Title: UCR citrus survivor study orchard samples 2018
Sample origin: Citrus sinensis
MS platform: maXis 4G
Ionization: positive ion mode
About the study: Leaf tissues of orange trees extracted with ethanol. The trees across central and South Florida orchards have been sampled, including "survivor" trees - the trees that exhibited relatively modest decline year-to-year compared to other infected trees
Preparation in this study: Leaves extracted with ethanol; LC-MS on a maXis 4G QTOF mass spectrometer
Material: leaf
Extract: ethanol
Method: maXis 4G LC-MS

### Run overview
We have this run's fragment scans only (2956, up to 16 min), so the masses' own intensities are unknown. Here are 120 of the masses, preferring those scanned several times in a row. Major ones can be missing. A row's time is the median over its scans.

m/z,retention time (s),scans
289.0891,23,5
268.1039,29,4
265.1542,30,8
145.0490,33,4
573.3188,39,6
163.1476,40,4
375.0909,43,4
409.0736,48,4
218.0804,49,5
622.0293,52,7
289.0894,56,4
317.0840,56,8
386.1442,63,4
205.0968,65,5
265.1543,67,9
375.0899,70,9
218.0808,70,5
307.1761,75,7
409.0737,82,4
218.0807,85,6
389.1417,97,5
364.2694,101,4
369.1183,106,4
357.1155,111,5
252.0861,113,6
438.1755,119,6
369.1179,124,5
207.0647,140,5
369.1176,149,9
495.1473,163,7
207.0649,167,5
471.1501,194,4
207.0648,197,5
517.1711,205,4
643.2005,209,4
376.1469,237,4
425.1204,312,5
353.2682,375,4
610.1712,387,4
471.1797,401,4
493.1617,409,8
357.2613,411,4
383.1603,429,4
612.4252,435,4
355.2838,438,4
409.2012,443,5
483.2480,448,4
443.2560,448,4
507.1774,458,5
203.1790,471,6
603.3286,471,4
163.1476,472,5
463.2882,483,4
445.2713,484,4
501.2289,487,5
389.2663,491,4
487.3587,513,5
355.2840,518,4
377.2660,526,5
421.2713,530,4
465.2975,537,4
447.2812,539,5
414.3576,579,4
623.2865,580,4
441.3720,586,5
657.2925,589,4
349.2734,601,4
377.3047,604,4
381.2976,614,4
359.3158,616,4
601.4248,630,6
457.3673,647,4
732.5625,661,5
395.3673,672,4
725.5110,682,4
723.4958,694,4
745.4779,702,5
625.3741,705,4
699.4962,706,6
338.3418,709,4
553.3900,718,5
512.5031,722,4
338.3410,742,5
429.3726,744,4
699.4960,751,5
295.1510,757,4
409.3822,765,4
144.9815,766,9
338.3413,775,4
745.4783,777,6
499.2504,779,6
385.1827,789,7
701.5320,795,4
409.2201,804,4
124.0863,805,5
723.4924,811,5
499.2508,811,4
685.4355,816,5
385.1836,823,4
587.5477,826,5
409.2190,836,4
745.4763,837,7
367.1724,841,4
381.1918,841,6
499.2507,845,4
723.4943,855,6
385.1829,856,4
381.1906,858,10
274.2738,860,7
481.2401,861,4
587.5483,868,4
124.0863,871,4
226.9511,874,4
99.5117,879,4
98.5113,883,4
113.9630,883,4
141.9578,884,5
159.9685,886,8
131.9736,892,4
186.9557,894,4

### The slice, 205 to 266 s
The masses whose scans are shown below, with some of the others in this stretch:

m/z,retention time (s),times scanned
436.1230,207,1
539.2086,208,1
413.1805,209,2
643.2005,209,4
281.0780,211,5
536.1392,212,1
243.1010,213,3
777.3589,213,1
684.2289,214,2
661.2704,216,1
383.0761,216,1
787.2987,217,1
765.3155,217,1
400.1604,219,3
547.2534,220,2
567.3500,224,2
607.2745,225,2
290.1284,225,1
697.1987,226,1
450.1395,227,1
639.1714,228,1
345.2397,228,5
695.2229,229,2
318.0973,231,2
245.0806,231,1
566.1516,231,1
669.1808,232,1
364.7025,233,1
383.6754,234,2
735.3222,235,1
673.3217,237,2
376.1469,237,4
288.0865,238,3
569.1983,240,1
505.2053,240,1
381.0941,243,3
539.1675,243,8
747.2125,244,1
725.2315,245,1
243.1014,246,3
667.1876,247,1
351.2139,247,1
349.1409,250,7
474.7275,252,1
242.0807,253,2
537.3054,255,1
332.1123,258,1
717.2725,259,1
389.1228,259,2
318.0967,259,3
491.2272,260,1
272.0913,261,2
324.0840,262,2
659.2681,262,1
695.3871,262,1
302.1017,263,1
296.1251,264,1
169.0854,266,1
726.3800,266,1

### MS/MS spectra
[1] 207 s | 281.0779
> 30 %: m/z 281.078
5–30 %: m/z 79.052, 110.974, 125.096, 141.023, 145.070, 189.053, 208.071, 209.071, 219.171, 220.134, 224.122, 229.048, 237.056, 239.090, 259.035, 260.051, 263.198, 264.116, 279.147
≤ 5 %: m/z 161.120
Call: Tentative composition C15H14NaO4+. A better scan would help confirm this.

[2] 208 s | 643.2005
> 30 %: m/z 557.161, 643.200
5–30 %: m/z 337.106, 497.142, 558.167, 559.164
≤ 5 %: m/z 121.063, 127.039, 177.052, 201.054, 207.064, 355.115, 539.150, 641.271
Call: [M+Na]+ of C30H36O14; a weak lead is COc1cc(C2Oc3c(OC)cc(C=CC(=O)OCC4OC(OC(C)(C)C(=O)O)C(O)C(O)C4O)cc3C2CO)ccc1O or something close to it. Class: 2-arylbenzofuran flavonoids.
Peaks: 121.063 = C8H9O+; 127.039 = C6H7O3+; 177.052 = C8H10NaO3+; 201.054 = C12H9O3+; 207.064 = C11H11O4+; 337.106 = C20H17O5+; 558.167 = C26H31NaO12+•; 643.200 = C30H36NaO14+ precursor

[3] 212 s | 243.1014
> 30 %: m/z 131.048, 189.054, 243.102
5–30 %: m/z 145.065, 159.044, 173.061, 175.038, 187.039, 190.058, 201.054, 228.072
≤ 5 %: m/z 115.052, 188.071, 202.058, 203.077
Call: The ion is C15H15O3+. A better scan would help confirm this.
Peaks: 131.048 = C9H7O+; 159.044 = C10H7O2+ (C5H8O lost); 175.038 = C10H7O3+ (C5H8 lost); 187.039 = C11H7O3+ (C4H8 lost); 189.054 = C11H9O3+ (C4H6 lost); 201.054 = C12H9O3+ (C3H6 lost); 243.102 = C15H15O3+ precursor

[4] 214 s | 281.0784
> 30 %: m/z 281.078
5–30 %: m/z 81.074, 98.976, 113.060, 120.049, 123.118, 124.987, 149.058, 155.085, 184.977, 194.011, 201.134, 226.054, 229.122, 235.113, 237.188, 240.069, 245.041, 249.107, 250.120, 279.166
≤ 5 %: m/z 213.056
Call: Tentative composition C15H14NaO4+. A better scan would help confirm this.

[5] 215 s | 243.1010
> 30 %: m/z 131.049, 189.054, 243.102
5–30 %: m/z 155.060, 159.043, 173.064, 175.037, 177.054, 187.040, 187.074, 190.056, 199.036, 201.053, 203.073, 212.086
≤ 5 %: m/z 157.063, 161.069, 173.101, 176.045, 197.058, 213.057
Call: The ion is C15H15O3+. A better scan would help confirm this.
Peaks: 131.049 = C9H7O+; 159.043 = C10H7O2+ (C5H8O lost); 177.054 = C10H9O3+ (C5H6 lost); 187.074 = C12H11O2+ (C3H4O lost); 189.054 = C11H9O3+ (C4H6 lost); 197.058 = C13H9O2+ (C2H6O lost); 201.053 = C12H9O3+ (C3H6 lost); 243.102 = C15H15O3+ precursor

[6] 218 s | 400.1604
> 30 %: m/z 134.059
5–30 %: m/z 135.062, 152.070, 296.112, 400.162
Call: Tentative composition C18H26NO9+.
Structure candidates for C18H25NO9 [M+H]+, most likely first: CNc1ccccc1C(=O)OCC1OC(OC(C)(C)C(=O)O)C(O)C(O)C1O (in silico), p=0.11; something else, p=0.89
Peaks: 134.059 = C8H8NO+; 152.070 = C8H10NO2+; 296.112 = C14H18NO6+; 400.162 = C18H26NO9+ precursor

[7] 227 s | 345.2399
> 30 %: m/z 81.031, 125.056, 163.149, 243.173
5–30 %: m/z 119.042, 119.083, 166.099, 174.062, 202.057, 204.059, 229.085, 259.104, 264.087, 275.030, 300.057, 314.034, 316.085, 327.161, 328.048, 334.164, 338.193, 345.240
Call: The ion is C20H34NaO3+. A better scan would help confirm this. Much of the strong signal is not assigned to this ion.

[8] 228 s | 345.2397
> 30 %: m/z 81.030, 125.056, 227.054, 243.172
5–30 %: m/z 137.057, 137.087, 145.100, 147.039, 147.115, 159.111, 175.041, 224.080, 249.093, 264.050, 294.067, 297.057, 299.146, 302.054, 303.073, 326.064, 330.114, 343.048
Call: Tentative composition C20H34NaO3+.

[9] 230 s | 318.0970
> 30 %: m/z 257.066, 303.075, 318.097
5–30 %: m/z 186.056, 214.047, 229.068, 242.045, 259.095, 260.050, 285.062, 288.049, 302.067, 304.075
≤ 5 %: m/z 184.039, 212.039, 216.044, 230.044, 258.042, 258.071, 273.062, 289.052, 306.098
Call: The ion is C16H16NO6+. Class: Quinolines and derivatives. May be an in-source fragment.
Peaks: 184.039 = C11H6NO2+; 214.047 = C9H10O6+•; 230.044 = C12H8NO4+ (C4H8O2 lost); 242.045 = C13H8NO4+ (C3H8O2 lost); 257.066 = C14H11NO4+•; 259.095 = C15H15O4+ (CHNO2 lost); 285.062 = C15H11NO5+•; 288.049 = C14H10NO6+ (C2H6 lost); 318.097 = C16H16NO6+ precursor

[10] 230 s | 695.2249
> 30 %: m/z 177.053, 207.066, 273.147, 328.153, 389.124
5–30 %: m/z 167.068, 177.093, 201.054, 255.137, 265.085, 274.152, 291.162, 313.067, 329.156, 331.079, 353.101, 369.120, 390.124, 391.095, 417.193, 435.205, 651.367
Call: Tentative formulas, best first: C26H39N4O18+ 0.13.

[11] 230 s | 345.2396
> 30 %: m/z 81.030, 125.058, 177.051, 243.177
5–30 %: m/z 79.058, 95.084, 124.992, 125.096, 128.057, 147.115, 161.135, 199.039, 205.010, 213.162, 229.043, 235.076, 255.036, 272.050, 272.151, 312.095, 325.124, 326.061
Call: Tentative composition C20H34NaO3+. Much of the strong signal is not assigned to this ion.

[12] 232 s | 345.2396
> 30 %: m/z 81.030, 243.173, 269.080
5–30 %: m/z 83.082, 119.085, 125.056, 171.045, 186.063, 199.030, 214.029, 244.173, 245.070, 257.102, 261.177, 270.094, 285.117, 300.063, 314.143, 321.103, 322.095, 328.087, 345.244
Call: Tentative composition C20H34NaO3+. A better scan would help confirm this. Much of the strong signal is not assigned to this ion.

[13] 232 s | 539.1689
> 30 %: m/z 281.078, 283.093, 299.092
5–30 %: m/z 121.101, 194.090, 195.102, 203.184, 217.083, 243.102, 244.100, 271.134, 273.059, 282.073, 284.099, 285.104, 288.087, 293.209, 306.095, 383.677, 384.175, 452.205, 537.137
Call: The ion is C30H28NaO8+. A better scan would help confirm this.
Peaks: 121.101 = C9H13+; 195.102 = C11H15O3+; 217.083 = C11H14NaO3+; 243.102 = C15H15O3+; 281.078 = C15H14NaO4+; 282.073 = C13H14O7+•; 283.093 = C15H16NaO4+; 299.092 = C17H15O5+

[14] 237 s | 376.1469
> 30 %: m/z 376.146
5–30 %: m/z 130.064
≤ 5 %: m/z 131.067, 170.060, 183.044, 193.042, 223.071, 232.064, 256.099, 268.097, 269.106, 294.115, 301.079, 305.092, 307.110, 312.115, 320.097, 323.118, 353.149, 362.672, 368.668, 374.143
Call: Tentative composition C22H22N3OS+.
Peaks: 130.064 = C9H8N+; 170.060 = C11H8NO+; 193.042 = C9H9N2OS+; 269.106 = C19H13N2+; 301.079 = C19H13N2S+ (C3H9NO lost); 312.115 = C17H18N3OS+ (C5H4 lost); 376.146 = C22H22N3OS+ precursor

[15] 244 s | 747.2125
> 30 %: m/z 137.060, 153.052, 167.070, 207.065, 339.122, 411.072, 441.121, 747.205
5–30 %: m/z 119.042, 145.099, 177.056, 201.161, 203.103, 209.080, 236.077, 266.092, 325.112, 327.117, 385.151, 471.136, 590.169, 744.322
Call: Ion C33H40NaO18+, likely [M+Na]+ of C33H40O18; structure open. A better scan would help confirm this.
Peaks: 153.052 = C6H10NaO3+; 167.070 = C9H11O3+; 203.103 = C11H16NaO2+; 207.065 = C11H11O4+; 209.080 = C11H13O4+; 266.092 = C17H14O3+•; 325.112 = C12H21O10+; 327.117 = C26H15+; 339.122 = C20H19O5+; 471.136 = C17H27O15+; 747.205 = C33H40NaO18+ precursor

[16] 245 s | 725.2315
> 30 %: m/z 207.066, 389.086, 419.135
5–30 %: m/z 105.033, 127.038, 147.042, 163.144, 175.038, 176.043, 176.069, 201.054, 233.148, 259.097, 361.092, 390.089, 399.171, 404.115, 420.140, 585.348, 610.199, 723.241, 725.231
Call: Comes out with scan 15, and the two masses fit one molecule, C33H40O18, as [M+Na]+ there and [M+H]+ here. That would make the ion C33H41O18+.
Structure candidates for C33H40O18 [M+H]+, most likely first: Natsudaidain 3-(4-O-3-hydroxy-3-methylglutaroylglucoside), COc1ccc(-c2oc3c(OC)c(OC)c(OC)c(OC)c3c(=O)c2OC2OC(CO)C(OC(=O)CC(C)(O)CC(=O)O)C(O)C2O)cc1OC, p=0.24; COc1ccc(-c2oc3c(OC)c(OC)c(OC)c(OC)c3c(=O)c2OC2OC(COC(=O)CC(C)(O)CC(=O)O)C(O)C(O)C2O)cc1OC, p=0.14; something else, p=0.62
Peaks: 105.033 = C7H5O+; 127.038 = C6H7O3+; 175.038 = C10H7O3+; 201.054 = C12H9O3+; 207.066 = C11H11O4+; 361.092 = C18H17O8+; 389.086 = C19H17O9+; 419.135 = C21H23O9+; 725.231 = C33H41O18+ precursor

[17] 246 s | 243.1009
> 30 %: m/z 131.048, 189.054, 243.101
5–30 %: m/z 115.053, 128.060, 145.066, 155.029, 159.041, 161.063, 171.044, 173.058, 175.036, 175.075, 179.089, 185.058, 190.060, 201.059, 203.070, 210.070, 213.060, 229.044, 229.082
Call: The ion is C15H15O3+. A better scan would help confirm this.
Structure candidates, most likely first: Auraptenol, C=C(C)C(O)Cc1c(OC)ccc2ccc(=O)oc12 as [M+H-H2O]+, p=0.11; Meranzin, COc1ccc2ccc(=O)oc2c1CC(O)C(C)(C)O as [M+H-2H2O]+, p=0.06; 8-(2,3-dihydroxypentyl)-7-methoxychromen-2-one, CCC(O)C(O)Cc1c(OC)ccc2ccc(=O)oc12 as [M+H-2H2O]+, p=0.03; Micromarin F, COc1ccc2ccc(=O)oc2c1CC=C(C)CO as [M+H-H2O]+, p=0.03; something else, p=0.77
Peaks: 171.044 = C11H7O2+ (C4H8O lost); 173.058 = C11H9O2+ (C4H6O lost); 175.075 = C11H11O2+ (C4H4O lost); 189.054 = C11H9O3+ (C4H6 lost); 203.070 = C12H11O3+ (C3H4 lost); 243.101 = C15H15O3+ precursor

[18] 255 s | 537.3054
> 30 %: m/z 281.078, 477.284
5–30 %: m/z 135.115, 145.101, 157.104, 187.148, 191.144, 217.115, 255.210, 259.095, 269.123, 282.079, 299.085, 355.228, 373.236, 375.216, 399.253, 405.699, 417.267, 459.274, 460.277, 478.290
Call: Tentative composition C29H45O9+.
Structure candidates for C29H44O9 [M+H]+, most likely first: Frugoside, CC1OC(OC2CCC3(CO)C(CCC4C3CCC3(C)C(C5=CC(=O)OC5)CCC43O)C2)C(O)C(O)C1O, p=0.20; Antiaroside a, CC1OC(OC2CCC3(C)C4CCC5(C)C(C6=CC(=O)OC6)CCC5(O)C4CCC3(O)C2)C(O)C(O)C1O, p=0.06; something else, p=0.74
Peaks: 145.101 = C11H13+; 187.148 = C14H19+; 255.210 = C19H27+; 259.095 = C15H15O4+; 269.123 = C10H21O8+; 281.078 = C17H13O4+; 373.236 = C23H33O4+; 375.216 = C22H31O5+; 399.253 = C25H35O4+; 459.274 = C27H39O6+ (C2H6O3 lost); 477.284 = C27H41O7+ (C2H4O2 lost)

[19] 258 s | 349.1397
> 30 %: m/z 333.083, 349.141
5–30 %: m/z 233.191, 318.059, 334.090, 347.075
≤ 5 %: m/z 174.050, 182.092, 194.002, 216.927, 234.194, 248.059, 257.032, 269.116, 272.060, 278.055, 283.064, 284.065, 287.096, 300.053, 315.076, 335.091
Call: The ion is C20H22NaO4+. Another ion of the same compound would help confirm this.

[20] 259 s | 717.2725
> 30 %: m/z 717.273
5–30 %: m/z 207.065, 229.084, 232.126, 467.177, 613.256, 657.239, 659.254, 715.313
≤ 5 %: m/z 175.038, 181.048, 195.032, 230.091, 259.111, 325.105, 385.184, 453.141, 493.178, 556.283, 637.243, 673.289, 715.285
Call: Tentative composition C34H46NaO15+. A better scan would help confirm this.

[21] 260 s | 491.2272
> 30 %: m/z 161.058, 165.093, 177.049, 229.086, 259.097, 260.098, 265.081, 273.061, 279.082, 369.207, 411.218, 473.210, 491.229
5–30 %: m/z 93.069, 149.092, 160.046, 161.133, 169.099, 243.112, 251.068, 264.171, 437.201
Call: Tentative composition C26H35O9+. A better scan would help confirm this. Much of the strong signal is not assigned to this ion.

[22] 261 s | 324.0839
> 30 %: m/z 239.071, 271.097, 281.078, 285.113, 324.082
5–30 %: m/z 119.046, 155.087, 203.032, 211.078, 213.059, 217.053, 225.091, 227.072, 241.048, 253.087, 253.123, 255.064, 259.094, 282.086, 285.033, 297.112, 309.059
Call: Ion C16H15NNaO5+, likely [M+Na]+ of C16H15NO5; structure open.
Peaks: 119.046 = C6H8NaO+; 203.032 = C9H8NaO4+; 225.091 = C15H13O2+ (CH2NNaO3 lost); 239.071 = C15H11O3+ (CH4NNaO2 lost); 241.048 = C14H9O4+ (C2H6NNaO lost); 255.064 = C15H11O4+ (CH4NNaO lost); 259.094 = C15H15O4+ (CNNaO lost); 271.097 = C16H15O4+ (NNaO lost); 281.078 = C15H14NaO4+ (HNCO lost); 282.086 = C15H15NaO4+•; 309.059 = C15H12NNaO5+•; 324.082 = C16H15NNaO5+ precursor

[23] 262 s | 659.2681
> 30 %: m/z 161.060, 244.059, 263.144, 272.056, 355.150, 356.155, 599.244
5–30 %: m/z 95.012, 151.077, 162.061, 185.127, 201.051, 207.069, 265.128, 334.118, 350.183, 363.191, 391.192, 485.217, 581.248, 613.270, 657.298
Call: Tentative composition C32H44NaO13+. A better scan would help confirm this.
Peaks: 95.012 = C5H3O2+; 201.051 = C10H10NaO3+; 263.144 = C19H19O+; 265.128 = C11H21O7+; 350.183 = C21H27NaO3+•; 355.150 = C19H24NaO5+; 363.191 = C22H28NaO3+; 391.192 = C16H32NaO9+; 599.244 = C30H40NaO11+ (C2H4O2 lost)

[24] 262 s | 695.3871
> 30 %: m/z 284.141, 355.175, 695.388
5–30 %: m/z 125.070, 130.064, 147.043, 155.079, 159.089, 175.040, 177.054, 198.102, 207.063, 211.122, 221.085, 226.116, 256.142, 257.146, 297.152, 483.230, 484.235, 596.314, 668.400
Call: Fragments with one fitting formula: 130.064 C9H8N+. Commonly read as 130.064 (indole methylene), though other structures fit.

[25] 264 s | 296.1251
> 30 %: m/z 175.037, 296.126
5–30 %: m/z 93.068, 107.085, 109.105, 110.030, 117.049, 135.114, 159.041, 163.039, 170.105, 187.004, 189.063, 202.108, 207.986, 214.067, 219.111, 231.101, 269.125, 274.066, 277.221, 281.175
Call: The ion is C16H19NNaO3+. Another ion of the same compound would help confirm this.

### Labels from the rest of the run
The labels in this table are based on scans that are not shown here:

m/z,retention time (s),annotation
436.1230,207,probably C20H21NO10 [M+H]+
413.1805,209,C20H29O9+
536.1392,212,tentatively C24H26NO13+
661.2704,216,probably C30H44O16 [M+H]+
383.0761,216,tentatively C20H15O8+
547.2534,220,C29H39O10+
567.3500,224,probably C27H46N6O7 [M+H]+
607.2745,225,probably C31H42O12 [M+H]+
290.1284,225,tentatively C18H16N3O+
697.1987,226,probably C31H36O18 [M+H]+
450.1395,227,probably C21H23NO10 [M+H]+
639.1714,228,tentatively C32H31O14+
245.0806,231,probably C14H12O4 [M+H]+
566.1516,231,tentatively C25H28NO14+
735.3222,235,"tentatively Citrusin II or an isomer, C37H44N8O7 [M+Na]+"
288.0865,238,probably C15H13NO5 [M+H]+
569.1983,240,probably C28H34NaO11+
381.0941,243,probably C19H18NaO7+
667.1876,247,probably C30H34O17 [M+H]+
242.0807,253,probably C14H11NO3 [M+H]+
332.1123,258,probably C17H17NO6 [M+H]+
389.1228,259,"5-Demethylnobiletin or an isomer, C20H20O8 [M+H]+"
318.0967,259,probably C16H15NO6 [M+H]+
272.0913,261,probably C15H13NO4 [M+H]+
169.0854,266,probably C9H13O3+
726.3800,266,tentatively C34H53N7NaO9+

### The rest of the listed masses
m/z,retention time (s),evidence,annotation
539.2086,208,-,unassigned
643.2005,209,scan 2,"tentatively COc1cc(C2Oc3c(OC)cc(C=CC(=O)OCC4OC(OC(C)(C)C(=O)O)C(O)C(O)C4O)cc3C2CO)ccc1O or an isomer, C30H36O14 [M+Na]+"
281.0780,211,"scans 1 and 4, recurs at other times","tentatively C15H14NaO4+ (perhaps background, or a peak's tail)"
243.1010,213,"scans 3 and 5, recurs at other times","probably C15H15O3+ (perhaps background, or a peak's tail)"
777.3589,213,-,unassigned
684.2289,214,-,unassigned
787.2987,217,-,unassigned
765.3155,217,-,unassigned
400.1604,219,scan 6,tentatively C18H26NO9+
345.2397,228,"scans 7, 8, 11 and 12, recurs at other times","probably C20H34NaO3+ (the spectrum may be mixed) (perhaps background, or a peak's tail)"
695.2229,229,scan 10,unassigned
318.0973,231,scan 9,C16H16NO6+
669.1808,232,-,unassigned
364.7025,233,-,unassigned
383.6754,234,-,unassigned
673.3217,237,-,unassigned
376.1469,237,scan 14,tentatively C22H22N3OS+
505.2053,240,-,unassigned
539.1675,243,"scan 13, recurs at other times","probably C30H28NaO8+ (perhaps background, or a peak's tail)"
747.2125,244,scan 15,probably C33H40O18 [M+Na]+
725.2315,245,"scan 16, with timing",probably [M+H]+ of the molecule that gives 747.2125 (C33H40O18)
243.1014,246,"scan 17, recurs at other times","probably C15H15O3+ (perhaps background, or a peak's tail)"
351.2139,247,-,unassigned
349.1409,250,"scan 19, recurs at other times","probably C20H22NaO4+ (perhaps background, or a peak's tail)"
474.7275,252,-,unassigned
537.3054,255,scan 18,tentatively C29H45O9+
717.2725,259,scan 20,tentatively C34H46NaO15+
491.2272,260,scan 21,tentatively C26H35O9+ (the spectrum may be mixed)
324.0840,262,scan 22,probably C16H15NO5 [M+Na]+
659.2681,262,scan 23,tentatively C32H44NaO13+
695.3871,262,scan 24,unassigned
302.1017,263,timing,probably [M+H]+ of the molecule that gives 324.0840 (C16H15NO5)
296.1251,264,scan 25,probably C16H19NNaO3+

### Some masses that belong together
- At 244 s, 2 masses probably come from one molecule, C33H40O18: 747.2125 [M+Na]+ and 725.2315 [M+H]+.
- At 262 s, 2 masses probably come from one molecule, C16H15NO5: 324.0840 [M+Na]+ and 302.1017 [M+H]+.